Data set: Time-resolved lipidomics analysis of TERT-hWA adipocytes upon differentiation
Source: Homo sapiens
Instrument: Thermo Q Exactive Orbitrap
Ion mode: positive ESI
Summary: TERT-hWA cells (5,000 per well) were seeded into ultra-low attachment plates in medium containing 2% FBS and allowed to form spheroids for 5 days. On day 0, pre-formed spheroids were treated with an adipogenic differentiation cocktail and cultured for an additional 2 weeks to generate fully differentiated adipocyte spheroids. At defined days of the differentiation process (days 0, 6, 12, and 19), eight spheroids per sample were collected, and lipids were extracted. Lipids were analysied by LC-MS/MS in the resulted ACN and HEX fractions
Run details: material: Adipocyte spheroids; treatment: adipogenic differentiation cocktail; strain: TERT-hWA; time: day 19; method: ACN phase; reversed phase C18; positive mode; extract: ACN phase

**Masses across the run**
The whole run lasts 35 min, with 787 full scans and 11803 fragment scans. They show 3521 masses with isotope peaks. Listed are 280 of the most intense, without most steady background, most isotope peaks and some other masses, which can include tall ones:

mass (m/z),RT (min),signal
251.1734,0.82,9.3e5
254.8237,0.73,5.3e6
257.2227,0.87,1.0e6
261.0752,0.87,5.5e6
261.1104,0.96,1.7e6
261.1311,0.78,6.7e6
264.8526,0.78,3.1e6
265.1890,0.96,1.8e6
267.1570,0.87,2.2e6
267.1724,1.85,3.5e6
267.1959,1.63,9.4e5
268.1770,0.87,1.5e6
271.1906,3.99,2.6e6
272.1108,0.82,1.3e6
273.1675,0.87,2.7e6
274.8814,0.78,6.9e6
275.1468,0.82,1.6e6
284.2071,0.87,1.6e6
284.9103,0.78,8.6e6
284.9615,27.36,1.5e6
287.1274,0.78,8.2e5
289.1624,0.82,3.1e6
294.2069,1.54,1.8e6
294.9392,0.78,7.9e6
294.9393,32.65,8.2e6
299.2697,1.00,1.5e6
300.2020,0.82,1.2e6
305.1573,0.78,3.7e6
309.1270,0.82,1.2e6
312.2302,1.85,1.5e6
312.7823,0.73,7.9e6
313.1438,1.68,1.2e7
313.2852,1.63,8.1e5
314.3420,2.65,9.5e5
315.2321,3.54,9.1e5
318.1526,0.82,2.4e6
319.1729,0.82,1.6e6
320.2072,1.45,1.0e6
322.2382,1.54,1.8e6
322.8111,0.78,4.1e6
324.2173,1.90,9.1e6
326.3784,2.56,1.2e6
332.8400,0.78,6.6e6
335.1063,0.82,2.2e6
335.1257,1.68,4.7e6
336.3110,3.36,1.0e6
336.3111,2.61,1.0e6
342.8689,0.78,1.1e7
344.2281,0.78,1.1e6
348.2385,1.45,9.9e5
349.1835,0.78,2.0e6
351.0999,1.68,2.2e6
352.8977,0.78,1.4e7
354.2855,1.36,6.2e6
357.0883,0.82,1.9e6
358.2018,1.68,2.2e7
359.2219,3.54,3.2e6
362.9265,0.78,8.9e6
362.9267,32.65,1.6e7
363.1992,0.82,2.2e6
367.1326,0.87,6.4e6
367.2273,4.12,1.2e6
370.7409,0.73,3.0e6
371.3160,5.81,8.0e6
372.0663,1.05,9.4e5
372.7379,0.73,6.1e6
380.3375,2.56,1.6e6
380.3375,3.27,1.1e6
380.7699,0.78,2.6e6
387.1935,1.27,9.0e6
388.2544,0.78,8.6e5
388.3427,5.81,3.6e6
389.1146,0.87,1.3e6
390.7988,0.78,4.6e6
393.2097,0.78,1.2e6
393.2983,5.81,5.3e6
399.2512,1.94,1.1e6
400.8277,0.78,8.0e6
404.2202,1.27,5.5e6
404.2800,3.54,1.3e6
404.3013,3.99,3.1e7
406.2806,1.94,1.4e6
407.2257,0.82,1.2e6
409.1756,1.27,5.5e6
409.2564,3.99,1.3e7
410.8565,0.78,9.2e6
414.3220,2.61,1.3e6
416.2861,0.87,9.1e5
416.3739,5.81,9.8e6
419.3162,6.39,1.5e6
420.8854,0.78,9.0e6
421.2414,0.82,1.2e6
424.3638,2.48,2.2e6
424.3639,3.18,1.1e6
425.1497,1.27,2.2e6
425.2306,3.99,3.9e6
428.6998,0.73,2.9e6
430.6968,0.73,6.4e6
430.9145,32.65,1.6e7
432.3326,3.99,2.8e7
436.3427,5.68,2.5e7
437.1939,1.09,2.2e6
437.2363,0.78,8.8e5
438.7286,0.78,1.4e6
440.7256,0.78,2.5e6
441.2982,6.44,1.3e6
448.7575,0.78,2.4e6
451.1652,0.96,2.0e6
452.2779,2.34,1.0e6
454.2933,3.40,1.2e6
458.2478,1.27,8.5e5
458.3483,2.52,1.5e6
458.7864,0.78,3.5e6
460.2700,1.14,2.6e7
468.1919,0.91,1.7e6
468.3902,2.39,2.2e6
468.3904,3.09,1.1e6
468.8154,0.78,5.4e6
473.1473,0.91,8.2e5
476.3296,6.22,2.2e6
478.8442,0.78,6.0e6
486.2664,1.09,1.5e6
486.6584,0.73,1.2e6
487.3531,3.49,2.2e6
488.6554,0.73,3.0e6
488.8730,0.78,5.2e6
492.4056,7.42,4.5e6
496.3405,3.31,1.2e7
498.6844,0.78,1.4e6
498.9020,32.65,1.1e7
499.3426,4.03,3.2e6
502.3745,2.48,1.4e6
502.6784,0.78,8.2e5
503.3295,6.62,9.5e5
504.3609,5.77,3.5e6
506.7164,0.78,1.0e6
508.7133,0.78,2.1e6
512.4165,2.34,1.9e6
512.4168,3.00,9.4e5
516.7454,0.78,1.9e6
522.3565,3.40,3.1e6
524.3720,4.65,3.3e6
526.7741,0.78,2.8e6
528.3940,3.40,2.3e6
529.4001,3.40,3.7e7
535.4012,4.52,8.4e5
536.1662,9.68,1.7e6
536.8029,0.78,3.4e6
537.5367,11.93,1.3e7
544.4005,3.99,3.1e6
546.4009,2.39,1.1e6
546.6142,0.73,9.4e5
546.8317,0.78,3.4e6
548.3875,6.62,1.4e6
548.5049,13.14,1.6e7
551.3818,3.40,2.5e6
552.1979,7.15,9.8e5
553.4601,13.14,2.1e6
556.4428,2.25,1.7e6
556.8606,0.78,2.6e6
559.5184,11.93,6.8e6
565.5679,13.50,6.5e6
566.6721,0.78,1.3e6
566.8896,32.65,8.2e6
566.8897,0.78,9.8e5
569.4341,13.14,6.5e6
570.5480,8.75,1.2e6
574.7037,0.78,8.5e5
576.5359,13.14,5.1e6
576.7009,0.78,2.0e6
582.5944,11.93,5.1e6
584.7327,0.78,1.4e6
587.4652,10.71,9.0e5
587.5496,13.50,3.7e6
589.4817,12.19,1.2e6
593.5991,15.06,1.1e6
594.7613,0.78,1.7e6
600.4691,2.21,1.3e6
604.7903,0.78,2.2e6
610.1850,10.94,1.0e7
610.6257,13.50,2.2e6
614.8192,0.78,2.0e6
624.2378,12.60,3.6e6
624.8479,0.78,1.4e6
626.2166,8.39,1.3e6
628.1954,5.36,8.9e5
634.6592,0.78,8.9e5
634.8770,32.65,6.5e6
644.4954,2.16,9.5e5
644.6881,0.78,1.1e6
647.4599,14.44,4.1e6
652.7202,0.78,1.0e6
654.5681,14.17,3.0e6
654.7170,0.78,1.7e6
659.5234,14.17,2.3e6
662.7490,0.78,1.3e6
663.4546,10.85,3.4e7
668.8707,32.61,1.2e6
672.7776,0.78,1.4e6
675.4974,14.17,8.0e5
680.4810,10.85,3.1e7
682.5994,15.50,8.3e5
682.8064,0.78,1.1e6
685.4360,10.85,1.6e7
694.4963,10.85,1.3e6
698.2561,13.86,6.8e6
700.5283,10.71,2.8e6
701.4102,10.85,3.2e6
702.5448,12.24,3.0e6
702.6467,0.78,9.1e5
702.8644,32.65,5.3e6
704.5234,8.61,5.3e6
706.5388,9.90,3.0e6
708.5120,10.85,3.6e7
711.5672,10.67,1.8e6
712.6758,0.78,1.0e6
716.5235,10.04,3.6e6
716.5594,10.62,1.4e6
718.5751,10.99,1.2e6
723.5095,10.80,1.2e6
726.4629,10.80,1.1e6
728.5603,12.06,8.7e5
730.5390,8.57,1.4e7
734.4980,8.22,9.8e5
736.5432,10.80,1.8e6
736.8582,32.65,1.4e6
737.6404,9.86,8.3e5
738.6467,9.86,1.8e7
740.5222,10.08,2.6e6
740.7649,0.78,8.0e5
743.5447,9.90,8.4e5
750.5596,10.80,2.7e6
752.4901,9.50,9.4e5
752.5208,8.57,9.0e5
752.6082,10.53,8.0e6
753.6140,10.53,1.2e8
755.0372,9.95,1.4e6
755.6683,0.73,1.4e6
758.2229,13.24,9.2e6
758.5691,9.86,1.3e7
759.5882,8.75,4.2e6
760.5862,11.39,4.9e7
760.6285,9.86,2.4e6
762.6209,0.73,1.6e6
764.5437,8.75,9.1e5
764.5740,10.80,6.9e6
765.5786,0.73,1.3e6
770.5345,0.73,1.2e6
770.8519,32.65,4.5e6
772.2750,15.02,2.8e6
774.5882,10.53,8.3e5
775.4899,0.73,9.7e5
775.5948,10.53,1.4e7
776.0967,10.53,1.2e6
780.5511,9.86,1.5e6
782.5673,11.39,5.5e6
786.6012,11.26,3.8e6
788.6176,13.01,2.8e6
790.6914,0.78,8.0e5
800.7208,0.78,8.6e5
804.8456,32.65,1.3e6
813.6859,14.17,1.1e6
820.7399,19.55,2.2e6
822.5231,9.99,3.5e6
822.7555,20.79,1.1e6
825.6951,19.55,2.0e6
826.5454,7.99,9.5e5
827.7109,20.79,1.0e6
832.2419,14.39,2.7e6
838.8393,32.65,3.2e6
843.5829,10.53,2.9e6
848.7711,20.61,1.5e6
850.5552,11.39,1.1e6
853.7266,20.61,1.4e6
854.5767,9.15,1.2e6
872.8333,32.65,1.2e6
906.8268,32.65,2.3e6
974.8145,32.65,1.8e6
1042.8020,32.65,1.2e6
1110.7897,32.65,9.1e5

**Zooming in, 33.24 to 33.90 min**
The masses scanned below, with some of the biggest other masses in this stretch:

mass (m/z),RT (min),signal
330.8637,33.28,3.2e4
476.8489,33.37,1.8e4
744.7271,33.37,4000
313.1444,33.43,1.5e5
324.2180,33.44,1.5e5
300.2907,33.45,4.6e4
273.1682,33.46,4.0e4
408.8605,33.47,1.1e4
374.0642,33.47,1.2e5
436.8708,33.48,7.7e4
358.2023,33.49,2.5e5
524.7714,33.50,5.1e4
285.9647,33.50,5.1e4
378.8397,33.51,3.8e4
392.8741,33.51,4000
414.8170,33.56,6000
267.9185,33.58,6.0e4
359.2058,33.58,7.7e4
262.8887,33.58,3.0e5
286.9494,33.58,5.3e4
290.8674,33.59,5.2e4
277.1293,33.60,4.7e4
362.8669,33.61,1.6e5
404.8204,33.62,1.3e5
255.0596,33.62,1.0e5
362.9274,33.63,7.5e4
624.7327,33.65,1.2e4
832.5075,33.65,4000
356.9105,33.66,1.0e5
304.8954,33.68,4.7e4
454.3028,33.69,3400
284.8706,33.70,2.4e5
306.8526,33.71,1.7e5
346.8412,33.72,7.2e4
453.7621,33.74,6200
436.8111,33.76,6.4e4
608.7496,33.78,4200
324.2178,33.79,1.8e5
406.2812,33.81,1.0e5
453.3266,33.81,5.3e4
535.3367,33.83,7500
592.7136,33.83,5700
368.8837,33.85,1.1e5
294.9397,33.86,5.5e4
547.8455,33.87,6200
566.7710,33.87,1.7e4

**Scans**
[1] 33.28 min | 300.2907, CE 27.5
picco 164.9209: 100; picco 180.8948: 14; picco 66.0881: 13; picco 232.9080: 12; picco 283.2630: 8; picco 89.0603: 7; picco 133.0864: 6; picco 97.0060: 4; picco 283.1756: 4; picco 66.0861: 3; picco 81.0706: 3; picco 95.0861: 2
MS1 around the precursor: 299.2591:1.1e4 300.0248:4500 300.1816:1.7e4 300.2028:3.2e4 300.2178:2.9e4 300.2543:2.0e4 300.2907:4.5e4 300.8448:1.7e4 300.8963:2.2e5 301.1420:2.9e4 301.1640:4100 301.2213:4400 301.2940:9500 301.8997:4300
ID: Best ion formula, uncertain: C18H38NO2+. Some main peaks are unassigned, so the spectrum may be mixed. The spectrum may be mixed.

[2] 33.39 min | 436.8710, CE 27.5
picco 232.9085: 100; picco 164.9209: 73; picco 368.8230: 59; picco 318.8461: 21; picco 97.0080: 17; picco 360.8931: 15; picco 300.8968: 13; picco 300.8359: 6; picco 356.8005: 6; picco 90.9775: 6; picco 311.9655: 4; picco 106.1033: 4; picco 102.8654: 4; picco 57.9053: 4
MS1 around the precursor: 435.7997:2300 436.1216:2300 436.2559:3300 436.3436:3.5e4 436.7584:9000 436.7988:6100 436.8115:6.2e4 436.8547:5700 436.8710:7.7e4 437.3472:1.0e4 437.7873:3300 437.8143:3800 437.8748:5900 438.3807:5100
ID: Likely inorganic or metal-containing ion. Confidence 0.80. The spectrum may be mixed.

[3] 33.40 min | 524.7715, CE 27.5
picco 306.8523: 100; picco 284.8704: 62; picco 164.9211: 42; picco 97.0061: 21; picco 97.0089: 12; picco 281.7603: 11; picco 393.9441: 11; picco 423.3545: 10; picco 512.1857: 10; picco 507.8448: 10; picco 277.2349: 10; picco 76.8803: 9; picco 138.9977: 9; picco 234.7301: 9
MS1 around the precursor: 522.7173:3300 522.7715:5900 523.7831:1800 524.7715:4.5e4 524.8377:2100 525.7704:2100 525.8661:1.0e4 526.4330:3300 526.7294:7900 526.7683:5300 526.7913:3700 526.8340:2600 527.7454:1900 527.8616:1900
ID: Likely inorganic or metal-containing ion. Confidence 0.80.

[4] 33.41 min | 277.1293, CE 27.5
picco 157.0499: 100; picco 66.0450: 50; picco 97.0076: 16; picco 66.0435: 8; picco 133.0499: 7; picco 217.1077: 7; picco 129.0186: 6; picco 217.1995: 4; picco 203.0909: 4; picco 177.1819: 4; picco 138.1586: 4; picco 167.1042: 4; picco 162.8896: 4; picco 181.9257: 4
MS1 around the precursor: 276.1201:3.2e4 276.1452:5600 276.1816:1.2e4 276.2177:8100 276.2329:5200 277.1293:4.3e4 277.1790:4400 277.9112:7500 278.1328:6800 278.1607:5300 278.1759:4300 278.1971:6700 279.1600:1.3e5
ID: [M+H]+ of C12H20O7, probably Triethyl citrate, CCOC(=O)CC(O)(CC(=O)OCC)C(=O)OCC. Confidence 0.81. Likely class: Carboxylic acids and derivatives. A better scan would help confirm this.
Chance of each structure for C12H20O7 [M+H]+:
  Triethyl citrate, CCOC(=O)CC(O)(CC(=O)OCC)C(=O)OCC 0.81
  none of these 0.19
Peak formulas, by exact mass:
  217.1077 = C10H17O5+
  157.0499 = C7H9O4+
  133.0499 = C5H9O4+
  129.0186 = C5H5O4+

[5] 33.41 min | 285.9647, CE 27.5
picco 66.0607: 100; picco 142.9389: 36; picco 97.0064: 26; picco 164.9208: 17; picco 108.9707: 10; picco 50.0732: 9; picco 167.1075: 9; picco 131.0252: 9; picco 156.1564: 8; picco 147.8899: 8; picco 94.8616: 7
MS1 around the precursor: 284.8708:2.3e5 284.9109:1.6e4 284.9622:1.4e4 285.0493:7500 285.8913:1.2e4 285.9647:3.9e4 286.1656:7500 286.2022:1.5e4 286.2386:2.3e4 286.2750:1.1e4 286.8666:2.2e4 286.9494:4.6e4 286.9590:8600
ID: Likely inorganic or metal-containing ion. A better scan would help confirm this. Confidence 0.78. The spectrum may be mixed.

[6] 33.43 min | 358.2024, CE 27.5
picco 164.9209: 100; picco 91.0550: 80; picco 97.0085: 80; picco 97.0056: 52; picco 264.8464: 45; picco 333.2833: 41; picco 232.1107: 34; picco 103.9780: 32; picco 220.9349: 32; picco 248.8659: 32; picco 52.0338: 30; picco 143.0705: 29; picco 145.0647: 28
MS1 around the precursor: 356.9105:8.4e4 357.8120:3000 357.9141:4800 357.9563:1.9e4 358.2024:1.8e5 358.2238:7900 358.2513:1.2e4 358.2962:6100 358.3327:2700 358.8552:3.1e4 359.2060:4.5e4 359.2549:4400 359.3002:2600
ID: Best ion formula, uncertain: C21H28NO4+. A better scan would help confirm this. Some main peaks are unassigned, so the spectrum may be mixed.

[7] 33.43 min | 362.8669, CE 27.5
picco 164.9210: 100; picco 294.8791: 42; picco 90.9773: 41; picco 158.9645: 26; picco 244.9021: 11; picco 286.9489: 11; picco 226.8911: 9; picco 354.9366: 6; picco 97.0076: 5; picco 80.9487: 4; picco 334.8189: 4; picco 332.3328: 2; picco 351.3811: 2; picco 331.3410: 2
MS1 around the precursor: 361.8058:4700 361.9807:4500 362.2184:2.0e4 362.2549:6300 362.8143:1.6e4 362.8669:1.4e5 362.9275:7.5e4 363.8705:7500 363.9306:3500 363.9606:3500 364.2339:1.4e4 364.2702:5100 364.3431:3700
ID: Likely inorganic or metal-containing ion. Confidence 0.80.

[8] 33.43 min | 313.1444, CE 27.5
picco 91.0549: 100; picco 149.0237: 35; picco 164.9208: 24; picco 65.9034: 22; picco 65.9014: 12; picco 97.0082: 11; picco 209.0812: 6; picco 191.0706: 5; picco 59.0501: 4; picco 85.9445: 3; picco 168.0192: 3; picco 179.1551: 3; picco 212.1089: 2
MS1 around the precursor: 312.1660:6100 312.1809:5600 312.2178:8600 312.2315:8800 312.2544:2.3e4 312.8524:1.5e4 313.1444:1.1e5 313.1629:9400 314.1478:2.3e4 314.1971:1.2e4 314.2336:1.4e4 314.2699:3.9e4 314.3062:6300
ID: [M+H]+ of C19H20O4; probably Benzyl butyl phthalate, CCCCOC(=O)c1ccccc1C(=O)OCc1ccccc1 or a near isomer. Confidence 0.77. Likely class: Benzene and substituted derivatives. A better scan would help confirm this.
Peak formulas, by exact mass:
  209.0812 = C11H13O4+
  191.0706 = C11H11O3+
  149.0237 = C8H5O3+
  91.0549 = C7H7+

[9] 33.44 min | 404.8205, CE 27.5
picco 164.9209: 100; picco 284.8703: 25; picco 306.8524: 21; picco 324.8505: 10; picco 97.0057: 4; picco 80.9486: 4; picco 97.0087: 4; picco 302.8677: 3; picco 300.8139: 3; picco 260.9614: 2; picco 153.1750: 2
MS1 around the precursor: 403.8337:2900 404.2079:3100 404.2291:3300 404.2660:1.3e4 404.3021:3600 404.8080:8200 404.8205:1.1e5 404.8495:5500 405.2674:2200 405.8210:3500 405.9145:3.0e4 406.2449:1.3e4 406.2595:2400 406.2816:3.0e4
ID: Likely inorganic or metal-containing ion. Confidence 0.80.

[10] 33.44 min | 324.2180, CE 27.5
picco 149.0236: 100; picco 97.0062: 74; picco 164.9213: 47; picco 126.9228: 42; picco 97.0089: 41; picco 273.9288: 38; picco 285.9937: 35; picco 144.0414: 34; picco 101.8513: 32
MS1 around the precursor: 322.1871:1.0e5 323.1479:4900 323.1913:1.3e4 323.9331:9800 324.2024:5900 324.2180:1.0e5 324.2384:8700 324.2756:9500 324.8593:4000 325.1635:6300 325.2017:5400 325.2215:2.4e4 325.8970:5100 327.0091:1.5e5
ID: Composition C18H30NO4+; not identified further. A better scan would help confirm this. Some main peaks are unassigned, so the spectrum may be mixed.

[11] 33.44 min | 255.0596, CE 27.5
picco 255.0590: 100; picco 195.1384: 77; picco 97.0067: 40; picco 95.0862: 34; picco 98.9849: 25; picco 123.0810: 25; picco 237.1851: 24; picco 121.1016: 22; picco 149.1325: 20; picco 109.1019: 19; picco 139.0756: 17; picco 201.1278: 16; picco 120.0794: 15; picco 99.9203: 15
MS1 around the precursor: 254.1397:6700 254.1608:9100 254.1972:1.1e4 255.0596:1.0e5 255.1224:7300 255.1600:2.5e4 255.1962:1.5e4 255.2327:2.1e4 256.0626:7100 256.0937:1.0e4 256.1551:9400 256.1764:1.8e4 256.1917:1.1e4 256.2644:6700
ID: Not annotated.

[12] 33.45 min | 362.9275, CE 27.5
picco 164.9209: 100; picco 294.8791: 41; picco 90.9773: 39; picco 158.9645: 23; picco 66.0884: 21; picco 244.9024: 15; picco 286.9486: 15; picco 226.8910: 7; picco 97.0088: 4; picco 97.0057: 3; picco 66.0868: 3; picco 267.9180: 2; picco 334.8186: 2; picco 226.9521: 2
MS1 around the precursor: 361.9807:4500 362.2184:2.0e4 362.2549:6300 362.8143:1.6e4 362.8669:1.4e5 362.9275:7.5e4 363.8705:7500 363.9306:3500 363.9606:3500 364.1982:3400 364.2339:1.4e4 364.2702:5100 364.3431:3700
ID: Likely salt cluster ion. Confidence 0.80. The spectrum may be mixed.

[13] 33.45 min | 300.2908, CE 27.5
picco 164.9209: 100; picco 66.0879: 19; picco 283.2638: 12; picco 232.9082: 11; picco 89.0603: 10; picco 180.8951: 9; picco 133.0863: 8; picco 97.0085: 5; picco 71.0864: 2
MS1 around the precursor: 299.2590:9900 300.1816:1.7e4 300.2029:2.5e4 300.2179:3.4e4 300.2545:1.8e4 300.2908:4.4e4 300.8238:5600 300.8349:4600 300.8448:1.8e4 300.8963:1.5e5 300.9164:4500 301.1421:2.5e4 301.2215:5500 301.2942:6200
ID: Best ion formula, uncertain: C18H38NO2+. Some main peaks are unassigned, so the spectrum may be mixed. The spectrum may be mixed.

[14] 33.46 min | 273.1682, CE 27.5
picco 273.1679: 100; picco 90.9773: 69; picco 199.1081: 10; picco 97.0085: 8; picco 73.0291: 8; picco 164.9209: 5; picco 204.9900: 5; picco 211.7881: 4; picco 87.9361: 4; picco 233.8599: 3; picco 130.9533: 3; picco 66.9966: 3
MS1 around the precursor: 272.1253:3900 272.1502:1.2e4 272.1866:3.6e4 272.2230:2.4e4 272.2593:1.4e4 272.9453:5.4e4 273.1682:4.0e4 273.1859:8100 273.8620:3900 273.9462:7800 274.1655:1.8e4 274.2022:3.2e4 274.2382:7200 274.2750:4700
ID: Likely inorganic or metal-containing ion. A better scan would help confirm this. Confidence 0.78. The spectrum may be mixed.

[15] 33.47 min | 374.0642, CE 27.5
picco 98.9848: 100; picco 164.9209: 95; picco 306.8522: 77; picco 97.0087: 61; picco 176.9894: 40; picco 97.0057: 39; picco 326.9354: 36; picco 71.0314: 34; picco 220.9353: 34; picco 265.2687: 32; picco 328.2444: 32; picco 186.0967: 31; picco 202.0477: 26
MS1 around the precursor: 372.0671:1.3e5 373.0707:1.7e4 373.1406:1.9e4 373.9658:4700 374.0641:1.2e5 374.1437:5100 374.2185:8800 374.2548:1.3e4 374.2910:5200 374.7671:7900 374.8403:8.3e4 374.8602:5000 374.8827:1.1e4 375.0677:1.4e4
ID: Likely inorganic or metal-containing ion. A better scan would help confirm this. Confidence 0.78.

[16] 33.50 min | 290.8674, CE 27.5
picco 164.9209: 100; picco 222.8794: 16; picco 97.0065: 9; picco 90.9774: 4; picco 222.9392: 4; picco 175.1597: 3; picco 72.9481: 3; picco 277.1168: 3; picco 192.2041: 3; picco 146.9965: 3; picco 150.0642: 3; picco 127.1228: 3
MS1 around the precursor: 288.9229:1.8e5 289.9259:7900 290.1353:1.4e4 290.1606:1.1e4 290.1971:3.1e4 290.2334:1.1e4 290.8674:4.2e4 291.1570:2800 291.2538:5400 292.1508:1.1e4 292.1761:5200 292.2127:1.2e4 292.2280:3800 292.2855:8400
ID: Likely inorganic or metal-containing ion. Confidence 0.80.

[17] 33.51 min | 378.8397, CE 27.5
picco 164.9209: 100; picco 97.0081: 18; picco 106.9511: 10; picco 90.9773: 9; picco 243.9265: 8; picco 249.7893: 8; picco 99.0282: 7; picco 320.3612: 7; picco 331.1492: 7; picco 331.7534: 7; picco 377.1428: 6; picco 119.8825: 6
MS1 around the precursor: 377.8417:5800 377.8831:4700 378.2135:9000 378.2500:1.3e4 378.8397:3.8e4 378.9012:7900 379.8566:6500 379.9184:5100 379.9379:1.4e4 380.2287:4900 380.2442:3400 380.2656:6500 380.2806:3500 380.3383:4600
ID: Likely inorganic or metal-containing ion. A better scan would help confirm this. Confidence 0.78.

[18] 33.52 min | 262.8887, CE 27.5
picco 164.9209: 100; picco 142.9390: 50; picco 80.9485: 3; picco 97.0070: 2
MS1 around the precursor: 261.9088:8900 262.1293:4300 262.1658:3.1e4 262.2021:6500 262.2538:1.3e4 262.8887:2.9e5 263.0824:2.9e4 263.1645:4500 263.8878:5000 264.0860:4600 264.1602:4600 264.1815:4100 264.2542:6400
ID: Likely inorganic or metal-containing ion. Confidence 0.80.

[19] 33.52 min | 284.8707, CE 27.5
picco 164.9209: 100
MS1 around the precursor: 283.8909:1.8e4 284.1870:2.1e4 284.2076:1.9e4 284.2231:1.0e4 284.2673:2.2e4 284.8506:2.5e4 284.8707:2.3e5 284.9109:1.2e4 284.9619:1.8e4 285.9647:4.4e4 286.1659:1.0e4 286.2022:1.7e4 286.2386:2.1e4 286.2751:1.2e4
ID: Likely inorganic or metal-containing ion. Confidence 0.80.

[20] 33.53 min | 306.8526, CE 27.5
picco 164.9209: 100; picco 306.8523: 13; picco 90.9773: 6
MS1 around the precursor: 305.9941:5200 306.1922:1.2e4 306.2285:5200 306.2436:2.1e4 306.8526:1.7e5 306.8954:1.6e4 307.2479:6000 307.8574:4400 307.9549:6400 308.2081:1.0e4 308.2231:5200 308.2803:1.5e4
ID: Likely inorganic or metal-containing ion. Confidence 0.80.

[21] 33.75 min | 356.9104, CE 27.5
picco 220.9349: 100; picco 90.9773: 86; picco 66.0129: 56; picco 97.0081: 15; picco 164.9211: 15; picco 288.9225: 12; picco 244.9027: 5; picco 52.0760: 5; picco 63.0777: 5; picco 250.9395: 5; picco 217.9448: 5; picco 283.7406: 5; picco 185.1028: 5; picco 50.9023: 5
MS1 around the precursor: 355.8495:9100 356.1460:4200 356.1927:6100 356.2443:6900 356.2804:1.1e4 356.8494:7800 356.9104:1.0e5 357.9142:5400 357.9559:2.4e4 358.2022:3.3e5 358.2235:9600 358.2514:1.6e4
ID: Likely inorganic or metal-containing ion. Confidence 0.80.

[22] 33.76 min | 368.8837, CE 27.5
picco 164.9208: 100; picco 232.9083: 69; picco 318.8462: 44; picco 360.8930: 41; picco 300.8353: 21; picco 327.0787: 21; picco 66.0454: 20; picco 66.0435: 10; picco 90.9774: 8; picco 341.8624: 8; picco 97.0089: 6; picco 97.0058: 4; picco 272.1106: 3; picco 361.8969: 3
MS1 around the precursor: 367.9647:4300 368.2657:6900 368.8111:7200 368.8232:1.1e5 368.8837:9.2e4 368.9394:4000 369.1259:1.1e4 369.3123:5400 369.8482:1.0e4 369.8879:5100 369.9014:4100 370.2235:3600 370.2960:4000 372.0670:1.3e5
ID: Likely inorganic or metal-containing ion. Confidence 0.80. The spectrum may be mixed.

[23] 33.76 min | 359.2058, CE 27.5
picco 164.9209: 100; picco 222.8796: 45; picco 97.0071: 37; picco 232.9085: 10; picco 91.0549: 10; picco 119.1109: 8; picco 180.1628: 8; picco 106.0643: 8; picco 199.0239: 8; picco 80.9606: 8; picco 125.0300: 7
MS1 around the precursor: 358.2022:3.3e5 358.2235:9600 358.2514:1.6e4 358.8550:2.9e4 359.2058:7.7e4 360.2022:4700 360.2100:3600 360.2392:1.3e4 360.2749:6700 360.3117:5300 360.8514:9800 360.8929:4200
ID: Best ion formula, uncertain: C21H28NO4+. The selected precursor is its M+1 isotope peak.

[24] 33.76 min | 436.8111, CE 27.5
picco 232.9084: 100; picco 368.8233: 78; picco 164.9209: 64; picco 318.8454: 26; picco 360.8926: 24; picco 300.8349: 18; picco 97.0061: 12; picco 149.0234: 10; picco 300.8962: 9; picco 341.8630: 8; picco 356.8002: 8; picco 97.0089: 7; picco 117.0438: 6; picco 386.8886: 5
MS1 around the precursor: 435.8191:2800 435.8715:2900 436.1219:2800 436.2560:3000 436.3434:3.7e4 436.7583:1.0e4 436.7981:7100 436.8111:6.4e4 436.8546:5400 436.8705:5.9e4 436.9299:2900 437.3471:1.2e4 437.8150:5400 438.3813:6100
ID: Likely inorganic or metal-containing ion. Confidence 0.80. The spectrum may be mixed.

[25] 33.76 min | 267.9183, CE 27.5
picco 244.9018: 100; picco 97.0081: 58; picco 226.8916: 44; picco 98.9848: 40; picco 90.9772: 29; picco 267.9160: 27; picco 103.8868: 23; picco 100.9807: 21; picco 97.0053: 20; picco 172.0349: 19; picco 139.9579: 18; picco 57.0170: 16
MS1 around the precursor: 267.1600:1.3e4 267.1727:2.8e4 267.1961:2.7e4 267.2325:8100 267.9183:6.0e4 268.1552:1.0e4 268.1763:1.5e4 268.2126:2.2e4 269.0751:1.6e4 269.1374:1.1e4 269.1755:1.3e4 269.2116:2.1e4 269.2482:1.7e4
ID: Likely inorganic or metal-containing ion. Confidence 0.80. The spectrum may be mixed.

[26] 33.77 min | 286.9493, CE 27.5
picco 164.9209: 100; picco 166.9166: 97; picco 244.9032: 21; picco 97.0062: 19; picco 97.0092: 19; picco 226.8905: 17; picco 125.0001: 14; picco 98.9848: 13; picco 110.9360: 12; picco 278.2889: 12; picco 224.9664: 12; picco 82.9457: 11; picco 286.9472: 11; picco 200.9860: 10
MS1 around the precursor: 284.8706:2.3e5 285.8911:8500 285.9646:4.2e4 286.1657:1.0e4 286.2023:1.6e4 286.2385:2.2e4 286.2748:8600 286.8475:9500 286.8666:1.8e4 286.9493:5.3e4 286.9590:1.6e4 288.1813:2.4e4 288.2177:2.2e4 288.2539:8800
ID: Likely inorganic or metal-containing ion. Confidence 0.80. The spectrum may be mixed.

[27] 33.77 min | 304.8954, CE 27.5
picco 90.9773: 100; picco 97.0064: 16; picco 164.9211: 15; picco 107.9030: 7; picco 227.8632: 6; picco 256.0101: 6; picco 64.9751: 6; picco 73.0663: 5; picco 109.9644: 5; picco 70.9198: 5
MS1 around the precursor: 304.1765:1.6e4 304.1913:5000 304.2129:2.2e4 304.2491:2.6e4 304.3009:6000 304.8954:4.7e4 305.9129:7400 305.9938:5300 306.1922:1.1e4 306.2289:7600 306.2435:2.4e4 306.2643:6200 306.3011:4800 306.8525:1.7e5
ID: Likely inorganic or metal-containing ion. A better scan would help confirm this. Confidence 0.78.

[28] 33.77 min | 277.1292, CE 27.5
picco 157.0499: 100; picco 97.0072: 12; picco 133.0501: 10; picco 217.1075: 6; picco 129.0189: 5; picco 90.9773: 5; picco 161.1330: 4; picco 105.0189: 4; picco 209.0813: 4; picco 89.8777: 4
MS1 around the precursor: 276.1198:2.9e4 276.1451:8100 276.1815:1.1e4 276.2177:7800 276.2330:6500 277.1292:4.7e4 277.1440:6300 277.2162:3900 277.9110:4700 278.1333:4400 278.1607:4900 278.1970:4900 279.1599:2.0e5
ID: [M+H]+ of C12H20O7, probably Triethyl citrate, CCOC(=O)CC(O)(CC(=O)OCC)C(=O)OCC. Confidence 0.85. Likely class: Carboxylic acids and derivatives.
Chance of each structure for C12H20O7 [M+H]+:
  Triethyl citrate, CCOC(=O)CC(O)(CC(=O)OCC)C(=O)OCC 0.85
  none of these 0.15
Peak formulas, by exact mass:
  217.1075 = C10H17O5+
  157.0499 = C7H9O4+
  133.0501 = C5H9O4+
  129.0189 = C5H5O4+
  105.0189 = C3H5O4+

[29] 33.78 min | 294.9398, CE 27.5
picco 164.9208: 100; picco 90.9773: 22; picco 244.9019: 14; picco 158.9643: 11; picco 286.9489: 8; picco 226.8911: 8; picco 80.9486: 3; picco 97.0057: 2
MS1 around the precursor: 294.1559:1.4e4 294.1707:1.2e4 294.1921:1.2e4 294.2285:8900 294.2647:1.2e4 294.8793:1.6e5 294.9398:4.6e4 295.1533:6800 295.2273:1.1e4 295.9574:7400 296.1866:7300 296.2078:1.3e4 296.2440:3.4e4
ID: Likely salt cluster ion. A better scan would help confirm this. Confidence 0.78. The spectrum may be mixed.

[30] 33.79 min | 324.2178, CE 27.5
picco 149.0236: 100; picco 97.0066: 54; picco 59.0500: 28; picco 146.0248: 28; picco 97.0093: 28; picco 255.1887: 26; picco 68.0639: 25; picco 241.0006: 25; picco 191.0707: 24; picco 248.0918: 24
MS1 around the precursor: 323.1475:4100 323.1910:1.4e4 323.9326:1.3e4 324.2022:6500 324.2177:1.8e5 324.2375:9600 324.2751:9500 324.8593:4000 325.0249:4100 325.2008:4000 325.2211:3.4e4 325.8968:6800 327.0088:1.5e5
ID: Best ion formula, uncertain: C18H30NO4+. Some main peaks are unassigned, so the spectrum may be mixed.

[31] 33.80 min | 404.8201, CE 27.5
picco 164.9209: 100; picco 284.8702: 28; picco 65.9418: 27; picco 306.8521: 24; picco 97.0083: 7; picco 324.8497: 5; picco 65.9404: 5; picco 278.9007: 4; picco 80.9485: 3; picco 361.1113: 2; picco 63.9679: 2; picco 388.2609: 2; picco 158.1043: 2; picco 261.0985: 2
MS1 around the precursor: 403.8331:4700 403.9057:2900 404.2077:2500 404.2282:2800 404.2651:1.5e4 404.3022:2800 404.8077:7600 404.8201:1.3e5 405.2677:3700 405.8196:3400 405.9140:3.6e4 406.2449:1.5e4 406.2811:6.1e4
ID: Likely inorganic or metal-containing ion. Confidence 0.80.

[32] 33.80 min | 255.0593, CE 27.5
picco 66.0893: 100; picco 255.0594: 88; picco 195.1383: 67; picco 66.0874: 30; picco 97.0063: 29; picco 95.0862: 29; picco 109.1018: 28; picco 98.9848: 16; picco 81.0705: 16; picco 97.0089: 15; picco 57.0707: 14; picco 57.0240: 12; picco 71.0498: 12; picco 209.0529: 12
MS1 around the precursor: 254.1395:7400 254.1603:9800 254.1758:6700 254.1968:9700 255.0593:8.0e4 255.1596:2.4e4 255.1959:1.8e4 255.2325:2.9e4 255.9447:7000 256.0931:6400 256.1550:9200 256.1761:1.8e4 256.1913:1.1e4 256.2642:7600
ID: Small ions: 71.0498 C4H7O+. The spectrum may be mixed.

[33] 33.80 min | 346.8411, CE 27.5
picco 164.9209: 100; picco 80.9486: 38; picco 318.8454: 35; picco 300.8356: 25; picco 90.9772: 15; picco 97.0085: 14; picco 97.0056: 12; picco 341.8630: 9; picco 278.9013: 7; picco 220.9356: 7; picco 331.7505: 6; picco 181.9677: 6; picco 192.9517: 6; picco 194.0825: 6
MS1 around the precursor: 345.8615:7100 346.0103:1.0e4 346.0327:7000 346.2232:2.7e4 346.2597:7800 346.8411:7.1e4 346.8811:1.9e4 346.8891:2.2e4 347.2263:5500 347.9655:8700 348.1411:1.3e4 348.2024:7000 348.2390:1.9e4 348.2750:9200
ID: Likely inorganic or metal-containing ion. Confidence 0.80.

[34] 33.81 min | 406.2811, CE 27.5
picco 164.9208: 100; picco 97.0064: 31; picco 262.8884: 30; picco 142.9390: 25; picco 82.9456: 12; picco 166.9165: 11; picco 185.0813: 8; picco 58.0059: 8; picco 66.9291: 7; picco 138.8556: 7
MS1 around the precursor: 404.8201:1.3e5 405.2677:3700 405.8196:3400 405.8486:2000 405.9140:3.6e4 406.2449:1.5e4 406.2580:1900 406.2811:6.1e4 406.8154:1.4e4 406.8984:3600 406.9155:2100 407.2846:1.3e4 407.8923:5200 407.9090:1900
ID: Best ion formula, uncertain: C20H40NO7+. This spectrum alone may not be enough to confirm it. Some main peaks are unassigned, so the spectrum may be mixed.

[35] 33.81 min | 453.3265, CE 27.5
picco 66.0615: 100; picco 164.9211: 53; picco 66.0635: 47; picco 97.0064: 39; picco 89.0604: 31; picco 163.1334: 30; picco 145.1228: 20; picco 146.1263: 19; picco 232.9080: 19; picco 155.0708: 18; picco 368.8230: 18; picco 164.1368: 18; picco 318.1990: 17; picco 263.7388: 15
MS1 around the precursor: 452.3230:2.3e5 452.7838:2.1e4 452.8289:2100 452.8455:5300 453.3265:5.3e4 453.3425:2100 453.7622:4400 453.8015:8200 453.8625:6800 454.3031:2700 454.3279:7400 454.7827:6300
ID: Best ion formula, uncertain: C22H46NO8+. The selected precursor is its M+1 isotope peak.

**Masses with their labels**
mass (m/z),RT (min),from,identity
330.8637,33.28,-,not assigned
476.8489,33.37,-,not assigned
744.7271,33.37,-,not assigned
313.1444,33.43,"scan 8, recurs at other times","likely Benzyl butyl phthalate or an isomer, C19H20O4 [M+H]+, usually a lab contaminant (perhaps background, or a peak's tail)"
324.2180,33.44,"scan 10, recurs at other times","probably C18H30NO4+ (the spectrum may be mixed) (perhaps background, or a peak's tail)"
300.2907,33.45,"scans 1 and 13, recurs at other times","tentatively C18H38NO2+ (the spectrum may be mixed) (perhaps background, or a peak's tail)"
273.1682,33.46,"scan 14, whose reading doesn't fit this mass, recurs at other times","not assigned (perhaps background, or a peak's tail)"
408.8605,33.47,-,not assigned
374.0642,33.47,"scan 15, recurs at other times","probably an inorganic or metal-containing ion (perhaps background, or a peak's tail)"
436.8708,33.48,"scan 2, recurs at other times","probably an inorganic or metal-containing ion (perhaps background, or a peak's tail)"
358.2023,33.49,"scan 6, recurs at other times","tentatively C21H28NO4+ (the spectrum may be mixed) (perhaps background, or a peak's tail)"
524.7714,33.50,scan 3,probably an inorganic or metal-containing ion
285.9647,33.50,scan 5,probably an inorganic or metal-containing ion
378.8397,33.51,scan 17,probably an inorganic or metal-containing ion
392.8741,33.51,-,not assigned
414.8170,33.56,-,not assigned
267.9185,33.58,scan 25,probably an inorganic or metal-containing ion
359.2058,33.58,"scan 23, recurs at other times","perhaps an isotope peak of C21H28NO4+ (perhaps background, or a peak's tail)"
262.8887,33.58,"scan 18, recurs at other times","probably an inorganic or metal-containing ion (perhaps background, or a peak's tail)"
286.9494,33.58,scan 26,probably an inorganic or metal-containing ion
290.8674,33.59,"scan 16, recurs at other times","probably an inorganic or metal-containing ion (perhaps background, or a peak's tail)"
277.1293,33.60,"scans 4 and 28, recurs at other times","likely Triethyl citrate, C12H20O7 [M+H]+, usually a lab contaminant (perhaps background, or a peak's tail)"
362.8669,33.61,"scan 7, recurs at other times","probably an inorganic or metal-containing ion (perhaps background, or a peak's tail)"
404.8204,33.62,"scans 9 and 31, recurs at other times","probably an inorganic or metal-containing ion (perhaps background, or a peak's tail)"
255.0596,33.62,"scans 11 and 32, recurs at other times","not assigned (perhaps background, or a peak's tail)"
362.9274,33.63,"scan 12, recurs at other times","probably a salt cluster ion (perhaps background, or a peak's tail)"
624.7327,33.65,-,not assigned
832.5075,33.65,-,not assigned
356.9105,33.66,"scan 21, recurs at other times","probably an inorganic or metal-containing ion (perhaps background, or a peak's tail)"
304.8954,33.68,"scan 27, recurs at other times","probably an inorganic or metal-containing ion (perhaps background, or a peak's tail)"
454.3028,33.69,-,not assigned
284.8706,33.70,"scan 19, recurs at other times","probably an inorganic or metal-containing ion (perhaps background, or a peak's tail)"
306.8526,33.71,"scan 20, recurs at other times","probably an inorganic or metal-containing ion (perhaps background, or a peak's tail)"
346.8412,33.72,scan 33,probably an inorganic or metal-containing ion
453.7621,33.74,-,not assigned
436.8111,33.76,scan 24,probably an inorganic or metal-containing ion
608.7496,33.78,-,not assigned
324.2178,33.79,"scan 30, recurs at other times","tentatively C18H30NO4+ (the spectrum may be mixed) (perhaps background, or a peak's tail)"
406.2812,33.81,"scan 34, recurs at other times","tentatively C20H40NO7+ (the spectrum may be mixed) (perhaps background, or a peak's tail)"
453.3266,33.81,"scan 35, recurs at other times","perhaps an isotope peak of C22H46NO8+ (perhaps background, or a peak's tail)"
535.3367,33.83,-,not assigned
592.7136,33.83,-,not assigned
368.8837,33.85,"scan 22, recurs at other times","probably an inorganic or metal-containing ion (perhaps background, or a peak's tail)"
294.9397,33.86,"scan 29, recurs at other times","probably a salt cluster ion (perhaps background, or a peak's tail)"
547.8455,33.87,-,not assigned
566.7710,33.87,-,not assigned